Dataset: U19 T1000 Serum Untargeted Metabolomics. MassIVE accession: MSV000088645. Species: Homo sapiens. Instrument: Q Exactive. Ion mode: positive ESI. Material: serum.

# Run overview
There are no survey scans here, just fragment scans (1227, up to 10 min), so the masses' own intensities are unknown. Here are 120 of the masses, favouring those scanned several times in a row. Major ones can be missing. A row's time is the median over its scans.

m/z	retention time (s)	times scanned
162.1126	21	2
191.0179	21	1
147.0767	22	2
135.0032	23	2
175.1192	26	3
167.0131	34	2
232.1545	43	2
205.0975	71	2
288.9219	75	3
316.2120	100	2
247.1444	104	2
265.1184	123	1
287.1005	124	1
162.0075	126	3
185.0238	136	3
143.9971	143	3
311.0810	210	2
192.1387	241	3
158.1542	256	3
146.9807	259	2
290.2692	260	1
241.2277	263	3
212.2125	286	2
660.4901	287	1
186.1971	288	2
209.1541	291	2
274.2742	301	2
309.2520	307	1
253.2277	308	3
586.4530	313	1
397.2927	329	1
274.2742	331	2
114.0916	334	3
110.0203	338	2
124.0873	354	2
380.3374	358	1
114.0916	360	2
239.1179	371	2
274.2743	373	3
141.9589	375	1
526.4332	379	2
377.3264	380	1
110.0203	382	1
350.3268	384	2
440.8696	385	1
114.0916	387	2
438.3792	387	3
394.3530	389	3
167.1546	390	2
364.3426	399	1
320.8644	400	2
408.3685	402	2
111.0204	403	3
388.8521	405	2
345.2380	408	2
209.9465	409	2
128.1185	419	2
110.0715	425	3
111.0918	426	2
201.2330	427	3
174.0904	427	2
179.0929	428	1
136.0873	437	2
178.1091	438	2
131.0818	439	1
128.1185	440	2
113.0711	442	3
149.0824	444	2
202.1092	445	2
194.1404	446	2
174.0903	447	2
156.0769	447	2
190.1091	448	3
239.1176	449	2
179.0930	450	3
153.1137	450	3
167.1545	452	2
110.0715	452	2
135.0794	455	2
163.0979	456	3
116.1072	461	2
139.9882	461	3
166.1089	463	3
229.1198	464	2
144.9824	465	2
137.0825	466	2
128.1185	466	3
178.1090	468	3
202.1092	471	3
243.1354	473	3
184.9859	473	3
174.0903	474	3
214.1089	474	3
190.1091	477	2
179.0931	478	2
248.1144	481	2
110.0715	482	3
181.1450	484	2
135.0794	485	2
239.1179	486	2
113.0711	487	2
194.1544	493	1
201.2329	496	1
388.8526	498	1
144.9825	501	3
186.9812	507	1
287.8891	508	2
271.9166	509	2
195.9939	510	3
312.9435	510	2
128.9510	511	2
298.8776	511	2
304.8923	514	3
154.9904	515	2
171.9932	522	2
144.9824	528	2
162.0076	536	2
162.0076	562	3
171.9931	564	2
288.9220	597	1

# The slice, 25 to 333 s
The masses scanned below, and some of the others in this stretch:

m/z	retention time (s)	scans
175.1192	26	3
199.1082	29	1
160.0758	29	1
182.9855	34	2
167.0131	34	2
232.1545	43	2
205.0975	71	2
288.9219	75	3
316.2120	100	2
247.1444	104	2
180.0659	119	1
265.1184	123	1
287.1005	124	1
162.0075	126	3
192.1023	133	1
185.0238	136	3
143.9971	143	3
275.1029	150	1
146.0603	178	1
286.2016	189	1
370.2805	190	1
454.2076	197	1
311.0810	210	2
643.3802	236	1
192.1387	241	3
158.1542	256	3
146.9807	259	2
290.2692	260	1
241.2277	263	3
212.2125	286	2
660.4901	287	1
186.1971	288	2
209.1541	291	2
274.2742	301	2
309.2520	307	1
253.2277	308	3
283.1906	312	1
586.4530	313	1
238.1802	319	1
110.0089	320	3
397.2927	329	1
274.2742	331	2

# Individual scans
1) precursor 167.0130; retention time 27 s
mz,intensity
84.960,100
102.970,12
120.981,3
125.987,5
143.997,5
Reads as inorganic or metal-containing ion. Confidence 0.80.

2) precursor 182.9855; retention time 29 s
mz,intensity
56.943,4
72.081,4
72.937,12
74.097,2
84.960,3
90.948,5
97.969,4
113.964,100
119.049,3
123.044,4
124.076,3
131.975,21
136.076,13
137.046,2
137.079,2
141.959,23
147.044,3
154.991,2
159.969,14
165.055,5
Reads as inorganic or metal-containing ion. Confidence 0.80.

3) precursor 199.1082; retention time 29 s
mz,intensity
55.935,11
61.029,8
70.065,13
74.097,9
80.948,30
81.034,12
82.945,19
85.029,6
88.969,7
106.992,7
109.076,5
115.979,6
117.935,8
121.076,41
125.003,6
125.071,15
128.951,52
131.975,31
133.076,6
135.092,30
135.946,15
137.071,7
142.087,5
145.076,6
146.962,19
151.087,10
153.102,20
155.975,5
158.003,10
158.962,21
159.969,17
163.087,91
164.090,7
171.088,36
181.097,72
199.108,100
Precursor loses H2O to 181.097, 2 H2O to 163.087, CH2O2 to 153.102, CH2O2 + H2O to 135.092. Ion C9H15N2O3+, likely [M+H]+ of C9H14N2O3; structure open. Confidence 0.88.
Ranked candidates for C9H14N2O3 [M+H]+:
  2-Methyl-3-(2',3',4'-trihydroxybutyl)pyrazine, Cc1nccnc1CC(O)C(O)CO: 0.25
  4-(6-methylpyrazin-2-yl)butane-1,2,3-triol, Cc1cncc(CC(O)C(O)CO)n1: 0.17
  something else: 0.58

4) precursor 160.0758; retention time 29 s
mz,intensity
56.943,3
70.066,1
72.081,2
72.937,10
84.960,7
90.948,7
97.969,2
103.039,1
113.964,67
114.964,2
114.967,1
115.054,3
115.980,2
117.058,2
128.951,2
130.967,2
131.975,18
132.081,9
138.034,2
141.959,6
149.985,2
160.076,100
Precursor loses CO to 132.081. Ion formula C10H10NO+; adduct and structure open.

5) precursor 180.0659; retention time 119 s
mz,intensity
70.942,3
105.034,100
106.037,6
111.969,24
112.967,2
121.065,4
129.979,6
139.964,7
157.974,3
Ion formula C9H10NO3+; adduct and structure open. Confidence 1.00.

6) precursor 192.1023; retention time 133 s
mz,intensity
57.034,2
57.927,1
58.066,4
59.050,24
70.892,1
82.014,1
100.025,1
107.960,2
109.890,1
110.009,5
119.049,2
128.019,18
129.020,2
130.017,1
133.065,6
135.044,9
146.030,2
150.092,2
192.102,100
Ion formula C11H14NO2+; adduct and structure open. This ion alone may not settle the call. Confidence 0.95.

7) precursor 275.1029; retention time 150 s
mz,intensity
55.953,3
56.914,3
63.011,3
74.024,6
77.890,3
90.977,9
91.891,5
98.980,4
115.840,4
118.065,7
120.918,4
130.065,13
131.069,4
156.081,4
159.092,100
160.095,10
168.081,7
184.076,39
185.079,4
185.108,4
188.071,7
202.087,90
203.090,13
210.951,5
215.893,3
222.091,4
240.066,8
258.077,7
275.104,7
Formula only (level 4): C14H14N2O4, [M+H]+.

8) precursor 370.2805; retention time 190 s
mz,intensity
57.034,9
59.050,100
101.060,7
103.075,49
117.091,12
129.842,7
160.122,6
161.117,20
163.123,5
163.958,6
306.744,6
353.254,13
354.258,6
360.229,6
Ion C17H40NO7+, likely [M+NH4]+ of C17H36O7; structure open. Confidence 0.97.
Ranked candidates for C17H36O7 [M+NH4]+:
  CC(O)COC(C)COC(C)COC(C)COC(C)COCCO (in silico): 0.10
  CC(CO)OCC(C)OCC(C)OCC(C)OCC(C)OCCO (in silico): 0.03
  something else: 0.87

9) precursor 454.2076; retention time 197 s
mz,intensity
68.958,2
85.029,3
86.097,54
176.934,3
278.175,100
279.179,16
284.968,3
Ion C22H32NO9+, likely [M+H]+ of C22H31NO9; structure open. Confidence 0.97.
Ranked candidates for C22H31NO9 [M+H]+:
  O=C(O)C1OC(Oc2cc(CCCCC(=O)N3CCCCC3)ccc2O)C(O)C(O)C1O (in silico): 0.12
  O=C(O)C1OC(Oc2ccc(CCCCC(=O)N3CCCCC3)cc2O)C(O)C(O)C1O (in silico): 0.10
  something else: 0.78

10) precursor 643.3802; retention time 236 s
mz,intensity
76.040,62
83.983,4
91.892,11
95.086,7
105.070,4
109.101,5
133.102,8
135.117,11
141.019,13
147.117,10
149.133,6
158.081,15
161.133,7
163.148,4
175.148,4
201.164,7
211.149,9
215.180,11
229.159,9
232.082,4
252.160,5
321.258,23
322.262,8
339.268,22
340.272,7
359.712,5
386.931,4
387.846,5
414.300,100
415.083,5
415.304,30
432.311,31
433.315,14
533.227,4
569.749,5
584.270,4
Ion C32H55N2O11+, likely [M+NH4]+ of C32H51NO11; structure open. Confidence 0.92.

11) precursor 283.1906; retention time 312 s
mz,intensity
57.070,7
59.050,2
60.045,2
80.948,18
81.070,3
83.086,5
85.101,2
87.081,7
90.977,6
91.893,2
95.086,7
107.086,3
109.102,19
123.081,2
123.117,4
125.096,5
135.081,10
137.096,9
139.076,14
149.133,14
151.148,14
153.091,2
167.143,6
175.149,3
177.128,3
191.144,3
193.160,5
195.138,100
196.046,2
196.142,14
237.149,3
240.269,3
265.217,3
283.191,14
Ion C16H27O4+, likely [M+H]+ of C16H26O4; structure open. Confidence 0.93.

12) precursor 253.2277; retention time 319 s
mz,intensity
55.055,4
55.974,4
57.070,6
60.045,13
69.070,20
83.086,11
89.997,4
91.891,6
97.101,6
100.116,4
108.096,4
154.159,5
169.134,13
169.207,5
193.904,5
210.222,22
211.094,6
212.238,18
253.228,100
Precursor loses HNCO to 210.222. Tentative composition C15H29N2O+. This scan alone may not settle the call. Confidence 0.83.

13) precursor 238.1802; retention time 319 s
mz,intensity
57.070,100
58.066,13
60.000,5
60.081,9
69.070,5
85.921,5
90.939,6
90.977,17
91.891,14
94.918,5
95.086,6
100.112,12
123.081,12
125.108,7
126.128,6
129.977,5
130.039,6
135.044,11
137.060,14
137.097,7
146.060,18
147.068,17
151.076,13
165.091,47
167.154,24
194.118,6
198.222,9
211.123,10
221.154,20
Ion formula C14H24NO2+; adduct and structure open. Confidence 1.00.

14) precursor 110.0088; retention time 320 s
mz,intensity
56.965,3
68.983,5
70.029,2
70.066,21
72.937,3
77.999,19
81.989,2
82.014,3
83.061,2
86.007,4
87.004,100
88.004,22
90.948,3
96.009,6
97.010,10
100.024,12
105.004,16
Likely magnesium adduct ion: MgC3H4NO2+. Confidence 0.94.

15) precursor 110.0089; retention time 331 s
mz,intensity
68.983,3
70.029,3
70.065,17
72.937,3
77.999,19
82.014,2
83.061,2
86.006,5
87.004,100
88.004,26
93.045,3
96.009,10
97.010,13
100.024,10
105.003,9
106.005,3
Likely magnesium adduct ion: MgC3H4NO2+. Confidence 0.94.

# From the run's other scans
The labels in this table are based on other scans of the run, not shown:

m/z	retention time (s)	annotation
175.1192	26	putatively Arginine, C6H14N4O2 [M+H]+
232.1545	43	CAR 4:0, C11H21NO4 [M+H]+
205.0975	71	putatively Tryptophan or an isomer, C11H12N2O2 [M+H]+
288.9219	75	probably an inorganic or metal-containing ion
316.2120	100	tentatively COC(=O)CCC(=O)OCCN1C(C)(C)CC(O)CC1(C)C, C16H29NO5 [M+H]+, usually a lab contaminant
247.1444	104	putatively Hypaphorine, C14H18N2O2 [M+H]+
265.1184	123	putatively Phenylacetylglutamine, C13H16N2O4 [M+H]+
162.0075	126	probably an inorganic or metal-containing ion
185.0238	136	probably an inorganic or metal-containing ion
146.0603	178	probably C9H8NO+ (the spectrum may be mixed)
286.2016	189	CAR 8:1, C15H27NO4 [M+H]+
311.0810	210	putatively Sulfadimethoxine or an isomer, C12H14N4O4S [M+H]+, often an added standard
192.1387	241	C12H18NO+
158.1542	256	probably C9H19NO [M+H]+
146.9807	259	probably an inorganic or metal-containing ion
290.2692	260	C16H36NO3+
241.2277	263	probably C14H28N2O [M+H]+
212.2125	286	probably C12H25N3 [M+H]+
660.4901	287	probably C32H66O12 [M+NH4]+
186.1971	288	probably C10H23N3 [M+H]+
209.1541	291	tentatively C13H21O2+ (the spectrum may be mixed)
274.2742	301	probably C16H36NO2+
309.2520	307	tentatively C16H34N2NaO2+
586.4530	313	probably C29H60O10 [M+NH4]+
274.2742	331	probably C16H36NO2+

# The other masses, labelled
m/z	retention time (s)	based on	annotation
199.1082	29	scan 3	probably C9H14N2O3 [M+H]+
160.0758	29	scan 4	probably C10H10NO+
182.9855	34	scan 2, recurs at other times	probably an inorganic or metal-containing ion (perhaps background, or a peak's tail)
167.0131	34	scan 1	probably an inorganic or metal-containing ion
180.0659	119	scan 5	C9H10NO3+
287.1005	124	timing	probably [M+Na]+ of the molecule that gives 265.1184 (putatively Phenylacetylglutamine)
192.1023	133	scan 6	probably C11H14NO2+
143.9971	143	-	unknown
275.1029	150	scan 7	probably C14H14N2O4 [M+H]+
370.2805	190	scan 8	probably C17H36O7 [M+NH4]+
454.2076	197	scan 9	probably C22H31NO9 [M+H]+
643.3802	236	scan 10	probably C32H51NO11 [M+NH4]+
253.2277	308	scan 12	tentatively C15H29N2O+
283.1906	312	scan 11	probably C16H26O4 [M+H]+
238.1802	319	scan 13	C14H24NO2+
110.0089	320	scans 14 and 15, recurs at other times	probably a magnesium adduct ion (perhaps background, or a peak's tail)
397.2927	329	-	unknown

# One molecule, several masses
- At 123 s, 2 masses probably come from one molecule, putatively Phenylacetylglutamine (C13H16N2O4): 265.1184 [M+H]+ and 287.1005 [M+Na]+.